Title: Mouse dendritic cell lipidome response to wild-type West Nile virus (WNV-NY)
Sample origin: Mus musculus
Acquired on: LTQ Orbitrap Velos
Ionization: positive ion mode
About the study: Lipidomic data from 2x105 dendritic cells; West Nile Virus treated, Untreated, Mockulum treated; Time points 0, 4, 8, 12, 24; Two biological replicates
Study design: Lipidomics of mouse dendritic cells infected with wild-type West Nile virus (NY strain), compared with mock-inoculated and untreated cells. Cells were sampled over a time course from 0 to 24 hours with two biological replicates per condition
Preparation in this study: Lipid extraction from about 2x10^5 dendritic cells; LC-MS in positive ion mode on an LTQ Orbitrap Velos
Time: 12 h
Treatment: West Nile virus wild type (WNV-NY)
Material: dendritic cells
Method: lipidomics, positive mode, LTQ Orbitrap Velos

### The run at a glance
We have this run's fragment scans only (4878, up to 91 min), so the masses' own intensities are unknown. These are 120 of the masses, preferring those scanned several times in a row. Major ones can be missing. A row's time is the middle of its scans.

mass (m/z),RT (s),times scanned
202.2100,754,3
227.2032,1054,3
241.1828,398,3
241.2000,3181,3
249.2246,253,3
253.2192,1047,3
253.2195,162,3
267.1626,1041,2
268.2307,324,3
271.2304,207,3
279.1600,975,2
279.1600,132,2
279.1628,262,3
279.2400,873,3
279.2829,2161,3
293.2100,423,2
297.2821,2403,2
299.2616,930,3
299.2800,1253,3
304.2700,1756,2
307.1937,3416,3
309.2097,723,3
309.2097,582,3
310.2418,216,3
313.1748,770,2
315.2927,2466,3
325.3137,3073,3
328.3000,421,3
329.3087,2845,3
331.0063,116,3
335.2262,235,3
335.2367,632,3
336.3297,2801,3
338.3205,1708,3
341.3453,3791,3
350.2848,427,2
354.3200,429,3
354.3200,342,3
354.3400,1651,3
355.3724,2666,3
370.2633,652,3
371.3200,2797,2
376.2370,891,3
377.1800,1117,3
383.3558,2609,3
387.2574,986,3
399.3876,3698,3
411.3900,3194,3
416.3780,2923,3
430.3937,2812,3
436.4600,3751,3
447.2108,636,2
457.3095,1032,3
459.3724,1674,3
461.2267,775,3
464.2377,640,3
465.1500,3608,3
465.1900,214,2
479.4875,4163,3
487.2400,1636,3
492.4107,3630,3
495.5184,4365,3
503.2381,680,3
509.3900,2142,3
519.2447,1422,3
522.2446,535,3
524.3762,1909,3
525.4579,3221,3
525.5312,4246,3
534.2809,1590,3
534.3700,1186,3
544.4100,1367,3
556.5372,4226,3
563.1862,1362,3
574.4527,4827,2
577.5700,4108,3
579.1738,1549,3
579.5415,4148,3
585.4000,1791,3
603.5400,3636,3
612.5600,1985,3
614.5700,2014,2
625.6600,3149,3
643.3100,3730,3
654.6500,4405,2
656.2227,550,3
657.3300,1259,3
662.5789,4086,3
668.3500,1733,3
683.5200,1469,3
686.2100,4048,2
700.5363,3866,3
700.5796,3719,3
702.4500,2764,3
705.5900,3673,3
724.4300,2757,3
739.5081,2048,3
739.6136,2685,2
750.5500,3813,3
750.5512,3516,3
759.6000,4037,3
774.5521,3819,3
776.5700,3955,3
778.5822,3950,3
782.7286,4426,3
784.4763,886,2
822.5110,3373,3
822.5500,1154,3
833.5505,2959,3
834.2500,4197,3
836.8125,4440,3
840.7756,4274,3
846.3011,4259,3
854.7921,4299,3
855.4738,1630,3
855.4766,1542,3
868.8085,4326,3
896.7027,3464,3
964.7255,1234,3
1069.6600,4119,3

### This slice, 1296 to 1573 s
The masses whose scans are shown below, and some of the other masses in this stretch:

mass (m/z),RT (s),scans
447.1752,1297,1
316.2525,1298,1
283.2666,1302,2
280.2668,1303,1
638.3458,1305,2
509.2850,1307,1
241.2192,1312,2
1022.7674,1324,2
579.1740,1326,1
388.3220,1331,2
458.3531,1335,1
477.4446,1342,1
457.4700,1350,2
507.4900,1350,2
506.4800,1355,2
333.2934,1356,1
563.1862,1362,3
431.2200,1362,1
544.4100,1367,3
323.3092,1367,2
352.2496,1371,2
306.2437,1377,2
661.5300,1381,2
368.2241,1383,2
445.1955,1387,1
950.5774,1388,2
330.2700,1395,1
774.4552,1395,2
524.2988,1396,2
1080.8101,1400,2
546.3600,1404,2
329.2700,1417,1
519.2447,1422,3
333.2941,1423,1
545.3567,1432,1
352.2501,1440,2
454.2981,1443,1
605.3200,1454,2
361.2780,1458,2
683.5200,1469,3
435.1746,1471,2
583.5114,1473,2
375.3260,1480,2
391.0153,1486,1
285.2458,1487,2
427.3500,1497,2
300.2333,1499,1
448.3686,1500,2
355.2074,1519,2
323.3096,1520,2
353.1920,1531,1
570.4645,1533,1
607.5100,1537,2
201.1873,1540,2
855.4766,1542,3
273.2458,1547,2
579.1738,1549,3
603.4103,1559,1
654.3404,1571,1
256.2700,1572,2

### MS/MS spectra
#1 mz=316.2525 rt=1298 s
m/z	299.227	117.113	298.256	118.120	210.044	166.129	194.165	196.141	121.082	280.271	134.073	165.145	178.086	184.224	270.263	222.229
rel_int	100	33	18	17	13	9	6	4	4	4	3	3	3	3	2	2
Precursor loses NH3 to 299.227. Formula candidates: C18H30N5+ 0.59. Top candidate: [M+H]+ of C18H29N5. Assuming C18H30N5+: peaks explained: 299.227 C18H27N4+, 194.165 C11H20N3+, 117.113 C4H13N4+. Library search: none.

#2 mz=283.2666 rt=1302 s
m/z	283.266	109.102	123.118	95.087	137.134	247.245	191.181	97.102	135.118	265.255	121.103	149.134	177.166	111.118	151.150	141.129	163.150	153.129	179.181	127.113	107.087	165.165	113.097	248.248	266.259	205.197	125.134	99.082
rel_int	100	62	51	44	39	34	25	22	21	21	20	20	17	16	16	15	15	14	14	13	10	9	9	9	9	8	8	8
Likely formula C18H34O2 ([M+H]+, ion C18H35O2+). Confidence 0.92.
Peaks:
- m/z 95.087 C7H11+
- m/z 97.102 C7H13+
- m/z 99.082 C6H11O+
- m/z 107.087 C8H11+
- m/z 109.102 C8H13+
- m/z 111.118 C8H15+
- m/z 113.097 C7H13O+
- m/z 121.103 C9H13+
- m/z 123.118 C9H15+
- m/z 125.134 C9H17+
- m/z 127.113 C8H15O+
- m/z 135.118 C10H15+
- m/z 137.134 C10H17+
- m/z 141.129 C9H17O+
- m/z 149.134 C11H17+
- m/z 151.150 C11H19+
- m/z 153.129 C10H17O+
- m/z 165.165 C12H21+
- m/z 179.181 C13H23+
- m/z 205.197 C15H25+
- m/z 247.245 C18H31+ loss of 2 H2O
- m/z 265.255 C18H33O+ loss of H2O
- m/z 283.266 C18H35O2+ precursor

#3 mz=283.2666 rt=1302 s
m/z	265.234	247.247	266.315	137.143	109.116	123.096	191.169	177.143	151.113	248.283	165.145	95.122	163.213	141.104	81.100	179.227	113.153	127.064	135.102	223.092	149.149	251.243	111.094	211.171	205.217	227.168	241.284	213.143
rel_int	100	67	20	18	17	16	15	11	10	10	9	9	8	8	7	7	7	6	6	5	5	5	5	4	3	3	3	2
Composition C18H35O2+; not identified further. A better scan would help confirm this. Some main peaks are unassigned, so the spectrum may be mixed.

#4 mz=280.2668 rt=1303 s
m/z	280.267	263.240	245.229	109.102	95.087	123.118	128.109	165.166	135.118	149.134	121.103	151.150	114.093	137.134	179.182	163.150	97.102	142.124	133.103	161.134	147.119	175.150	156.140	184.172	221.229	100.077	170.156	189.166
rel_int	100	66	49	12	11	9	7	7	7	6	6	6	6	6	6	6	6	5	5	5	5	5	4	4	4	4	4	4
Likely formula C18H33NO ([M+H]+, ion C18H34NO+). Confidence 0.88. Likely class: Fatty Acyls.
Peaks:
- m/z 95.087 C7H11+
- m/z 97.102 C7H13+
- m/z 100.077 C5H10NO+
- m/z 109.102 C8H13+
- m/z 114.093 C6H12NO+
- m/z 121.103 C9H13+
- m/z 123.118 C9H15+
- m/z 128.109 C7H14NO+
- m/z 133.103 C10H13+
- m/z 135.118 C10H15+
- m/z 137.134 C10H17+
- m/z 142.124 C8H16NO+
- m/z 147.119 C11H15+
- m/z 149.134 C11H17+
- m/z 151.150 C11H19+
- m/z 156.140 C9H18NO+
- m/z 163.150 C12H19+
- m/z 165.166 C12H21+
- m/z 170.156 C10H20NO+
- m/z 179.182 C13H23+
- m/z 184.172 C11H22NO+ loss of C7H12
- m/z 221.229 C16H29+ loss of C2H5NO
- m/z 245.229 C18H29+ loss of H2O + NH3
- m/z 263.240 C18H31O+ loss of NH3
- m/z 280.267 C18H34NO+ precursor

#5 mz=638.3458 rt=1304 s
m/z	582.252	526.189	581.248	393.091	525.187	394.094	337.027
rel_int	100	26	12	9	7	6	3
Composition C31H54NNaO9P+; not identified further. This ion alone may not settle the call. Some main peaks are unassigned, so the spectrum may be mixed.

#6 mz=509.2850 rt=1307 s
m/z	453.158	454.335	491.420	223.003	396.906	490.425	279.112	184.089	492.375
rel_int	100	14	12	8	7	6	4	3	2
Ion formula probably C29H43NaO4P+. This ion alone may not settle the call.

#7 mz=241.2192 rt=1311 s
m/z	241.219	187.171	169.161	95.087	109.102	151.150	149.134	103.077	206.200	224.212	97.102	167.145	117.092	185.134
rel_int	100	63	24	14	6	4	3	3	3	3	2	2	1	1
Composition C15H29O2+; not identified further. Confidence 0.99. Likely class: Fatty Acyls.
Peaks:
- m/z 95.087 C7H11+
- m/z 103.077 C5H11O2+
- m/z 109.102 C8H13+
- m/z 151.150 C11H19+ loss of C4H10O2
- m/z 169.161 C11H21O+ loss of C4H8O
- m/z 187.171 C11H23O2+ loss of C4H6
- m/z 241.219 C15H29O2+ precursor

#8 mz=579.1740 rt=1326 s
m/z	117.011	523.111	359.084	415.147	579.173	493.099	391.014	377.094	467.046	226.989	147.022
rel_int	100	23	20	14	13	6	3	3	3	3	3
Precursor loses C4H8 to 523.111. Formula candidates: C31H33O7P2+ 0.19. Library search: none.

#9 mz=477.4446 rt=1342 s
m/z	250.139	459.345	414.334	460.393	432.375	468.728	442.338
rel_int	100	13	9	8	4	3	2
Formula candidates: C30H57N2O2+ 0.15. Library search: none.

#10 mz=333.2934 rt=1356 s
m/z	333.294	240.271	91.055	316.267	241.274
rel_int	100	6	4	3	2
Composition C21H37N2O+; not identified further. Confidence 0.98.
Peaks:
- m/z 91.055 C7H7+
- m/z 240.271 C16H34N+ loss of C5H3NO
- m/z 316.267 C21H34NO+ loss of NH3
- m/z 333.294 C21H37N2O+ precursor

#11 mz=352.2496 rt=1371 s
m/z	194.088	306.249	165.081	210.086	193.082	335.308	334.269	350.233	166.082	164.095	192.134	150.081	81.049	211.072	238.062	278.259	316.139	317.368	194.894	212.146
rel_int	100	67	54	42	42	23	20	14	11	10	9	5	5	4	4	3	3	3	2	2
Ion formula probably C20H34NO4+. Some main peaks are unassigned, so the spectrum may be mixed.

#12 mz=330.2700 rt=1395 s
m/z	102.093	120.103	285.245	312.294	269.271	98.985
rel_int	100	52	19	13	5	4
Low-mass fragments fit 120.103 C5H14NO2+. Formula candidates: C18H36NO4+ 0.13. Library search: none.

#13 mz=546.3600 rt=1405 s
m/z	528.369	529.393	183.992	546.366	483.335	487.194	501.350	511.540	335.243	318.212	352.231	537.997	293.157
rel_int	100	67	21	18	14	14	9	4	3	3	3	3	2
Composition C28H53NO7P+; not identified further. A better scan would help confirm this. Some main peaks are unassigned, so the spectrum may be mixed.

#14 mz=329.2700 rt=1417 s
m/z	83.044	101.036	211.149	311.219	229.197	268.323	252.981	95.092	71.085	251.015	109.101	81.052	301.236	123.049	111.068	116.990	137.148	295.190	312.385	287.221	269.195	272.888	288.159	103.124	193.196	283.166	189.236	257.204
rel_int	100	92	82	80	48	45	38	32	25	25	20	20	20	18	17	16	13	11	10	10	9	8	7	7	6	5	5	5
Low-mass fragments fit 103.124 C5H15N2+, 71.085 C5H11+. Formula: undetermined. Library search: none.

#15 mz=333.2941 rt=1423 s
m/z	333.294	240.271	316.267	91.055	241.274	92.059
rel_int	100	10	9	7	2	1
Composition C21H37N2O+; not identified further. Confidence 0.98.
Peaks:
- m/z 91.055 C7H7+
- m/z 240.271 C16H34N+ loss of C5H3NO
- m/z 316.267 C21H34NO+ loss of NH3
- m/z 333.294 C21H37N2O+ precursor

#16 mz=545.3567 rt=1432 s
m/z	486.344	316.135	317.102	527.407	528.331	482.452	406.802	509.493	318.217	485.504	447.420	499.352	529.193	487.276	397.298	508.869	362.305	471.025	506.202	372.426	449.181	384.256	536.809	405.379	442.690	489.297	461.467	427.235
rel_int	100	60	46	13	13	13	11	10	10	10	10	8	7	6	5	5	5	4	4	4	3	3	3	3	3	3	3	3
Precursor loses NH3 to 528.331. Formula candidates: C31H49N2O6+ 0.27. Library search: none.

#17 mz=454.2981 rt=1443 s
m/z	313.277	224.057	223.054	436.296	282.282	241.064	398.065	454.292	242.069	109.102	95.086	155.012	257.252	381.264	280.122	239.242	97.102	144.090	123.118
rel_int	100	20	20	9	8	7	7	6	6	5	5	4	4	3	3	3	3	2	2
Level 3: LPE 16:0 | C21H44NO7P | [M+H]+.
Peaks:
- m/z 95.086 C7H11+
- m/z 109.102 C8H13+
- m/z 241.064 C11H14O4P+
- m/z 282.282 C18H36NO+
- m/z 313.277 C19H37O3+
- m/z 454.292 C21H45NO7P+ precursor

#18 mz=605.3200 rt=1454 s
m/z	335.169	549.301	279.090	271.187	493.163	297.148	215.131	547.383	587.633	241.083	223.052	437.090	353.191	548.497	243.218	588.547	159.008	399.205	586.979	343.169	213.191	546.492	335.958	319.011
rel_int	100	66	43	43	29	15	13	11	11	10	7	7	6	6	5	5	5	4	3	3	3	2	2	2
Likely Bis (2,4-di-tert-butylphenyl) pentaerythritol diphosphite, CC(C)(C)c1ccc(OP2OCC3(CO2)COP(Oc2ccc(C(C)(C)C)cc2C(C)(C)C)OC3)c(C(C)(C)C)c1 (C33H50O6P2, [M+H]+). Confidence 0.73. Likely class: Benzene and substituted derivatives. A better scan would help confirm this.
Ranked candidates for C33H50O6P2 [M+H]+:
- Bis (2,4-di-tert-butylphenyl) pentaerythritol diphosphite, CC(C)(C)c1ccc(OP2OCC3(CO2)COP(Oc2ccc(C(C)(C)C)cc2C(C)(C)C)OC3)c(C(C)(C)C)c1, p=73%
- not listed, p=27%
Peaks:
- m/z 549.301 C30H47O5P2+ loss of C3H4O

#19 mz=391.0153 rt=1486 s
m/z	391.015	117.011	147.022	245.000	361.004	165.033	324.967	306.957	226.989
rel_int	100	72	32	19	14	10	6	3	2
Precursor loses CH2O to 361.004. Formula candidates: C17H13O7P2+ 0.09. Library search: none.

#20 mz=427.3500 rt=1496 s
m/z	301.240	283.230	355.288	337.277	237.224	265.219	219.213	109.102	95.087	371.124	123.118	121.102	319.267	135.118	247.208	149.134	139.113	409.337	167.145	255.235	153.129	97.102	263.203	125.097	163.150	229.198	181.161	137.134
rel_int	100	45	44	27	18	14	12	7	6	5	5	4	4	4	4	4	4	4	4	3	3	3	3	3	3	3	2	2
Ion formula probably C25H47O5+. A better scan would help confirm this. Confidence 0.70.
Peaks:
- m/z 95.087 C7H11+
- m/z 109.102 C8H13+
- m/z 121.102 C9H13+
- m/z 123.118 C9H15+
- m/z 135.118 C10H15+
- m/z 219.213 C16H27+
- m/z 237.224 C16H29O+
- m/z 265.219 C17H29O2+
- m/z 283.230 C17H31O3+
- m/z 301.240 C17H33O4+
- m/z 337.277 C21H37O3+ loss of C4H10O2
- m/z 355.288 C21H39O4+ loss of C4H8O

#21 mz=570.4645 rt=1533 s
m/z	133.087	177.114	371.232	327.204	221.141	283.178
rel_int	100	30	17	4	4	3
Likely formula C29H60O9 ([M+NH4]+, ion C29H64NO9+). Confidence 0.92. Likely class: Organooxygen compounds.
Ranked candidates for C29H60O9 [M+NH4]+:
- CCCCCCCCCCCC(C)OCCOCCOCCOCCOCCOCCOCCOCCO, p=27%
- CCCCCCCCCCCCCOCCOCCOCCOCCOCCOCCOCCOCCO, p=18%
- not listed, p=55%
Peaks:
- m/z 133.087 C6H13O3+
- m/z 177.114 C8H17O4+
- m/z 327.204 C14H31O8+
- m/z 371.232 C16H35O9+

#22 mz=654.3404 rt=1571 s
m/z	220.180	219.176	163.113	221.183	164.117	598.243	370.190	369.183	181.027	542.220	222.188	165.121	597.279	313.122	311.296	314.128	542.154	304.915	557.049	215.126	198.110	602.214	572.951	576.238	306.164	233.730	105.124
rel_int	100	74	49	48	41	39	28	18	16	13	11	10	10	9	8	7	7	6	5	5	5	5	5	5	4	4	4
Formula only (level 4): C37H41F2N7O2, [M+H]+.
Peaks:
- m/z 220.180 C8H22N5O2+
- m/z 314.128 C20H16N3O+
- m/z 370.190 C20H22F2N5+
- m/z 542.220 C29H26F2N7O2+
- m/z 597.279 C34H35F2N6O2+ loss of C3H7N

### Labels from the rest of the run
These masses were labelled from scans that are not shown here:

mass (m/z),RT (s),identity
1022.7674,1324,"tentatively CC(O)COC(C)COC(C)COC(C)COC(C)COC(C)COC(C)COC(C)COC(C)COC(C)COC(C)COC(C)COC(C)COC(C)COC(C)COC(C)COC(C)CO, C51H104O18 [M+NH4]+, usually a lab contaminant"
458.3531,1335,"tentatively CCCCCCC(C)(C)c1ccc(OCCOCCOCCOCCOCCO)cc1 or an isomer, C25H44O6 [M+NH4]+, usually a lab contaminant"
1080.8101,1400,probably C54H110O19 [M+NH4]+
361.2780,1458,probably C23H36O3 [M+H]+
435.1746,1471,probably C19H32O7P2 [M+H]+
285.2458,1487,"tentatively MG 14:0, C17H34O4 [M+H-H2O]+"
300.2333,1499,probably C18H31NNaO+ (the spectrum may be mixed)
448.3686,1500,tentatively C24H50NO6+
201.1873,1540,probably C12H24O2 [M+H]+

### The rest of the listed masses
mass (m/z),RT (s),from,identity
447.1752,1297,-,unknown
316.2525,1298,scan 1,unknown
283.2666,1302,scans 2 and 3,probably C18H34O2 [M+H]+
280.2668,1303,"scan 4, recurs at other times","probably C18H33NO [M+H]+ (perhaps background, or a peak's tail)"
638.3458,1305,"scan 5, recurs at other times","probably C31H54NNaO9P+ (the spectrum may be mixed) (perhaps background, or a peak's tail)"
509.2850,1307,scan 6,tentatively C29H43NaO4P+
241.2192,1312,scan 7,C15H29O2+
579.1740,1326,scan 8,unknown
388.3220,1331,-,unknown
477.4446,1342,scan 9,unknown
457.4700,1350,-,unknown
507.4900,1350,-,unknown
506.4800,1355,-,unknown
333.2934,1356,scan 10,C21H37N2O+
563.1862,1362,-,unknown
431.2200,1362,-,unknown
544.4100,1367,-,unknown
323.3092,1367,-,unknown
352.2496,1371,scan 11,tentatively C20H34NO4+ (the spectrum may be mixed)
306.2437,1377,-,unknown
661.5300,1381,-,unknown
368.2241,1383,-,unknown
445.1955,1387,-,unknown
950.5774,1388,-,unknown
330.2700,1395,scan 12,unknown
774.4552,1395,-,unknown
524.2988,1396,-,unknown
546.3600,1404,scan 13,probably C28H53NO7P+ (the spectrum may be mixed)
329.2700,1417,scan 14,unknown
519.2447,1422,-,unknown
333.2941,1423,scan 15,C21H37N2O+
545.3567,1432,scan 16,unknown
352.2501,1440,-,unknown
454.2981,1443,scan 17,"LPE 16:0, C21H44NO7P [M+H]+"
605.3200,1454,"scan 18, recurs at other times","likely Bis (2,4-di-tert-butylphenyl) pentaerythritol diphosphite, C33H50O6P2 [M+H]+, usually a lab contaminant (perhaps background, or a peak's tail)"
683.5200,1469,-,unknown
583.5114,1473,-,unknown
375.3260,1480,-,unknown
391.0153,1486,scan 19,unknown
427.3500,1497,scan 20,tentatively C25H47O5+
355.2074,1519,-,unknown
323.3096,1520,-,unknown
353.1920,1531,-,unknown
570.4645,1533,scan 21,probably C29H60O9 [M+NH4]+
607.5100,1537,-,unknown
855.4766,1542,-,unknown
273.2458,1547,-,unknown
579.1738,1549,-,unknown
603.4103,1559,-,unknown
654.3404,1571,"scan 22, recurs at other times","probably C37H41F2N7O2 [M+H]+ (perhaps background, or a peak's tail)"
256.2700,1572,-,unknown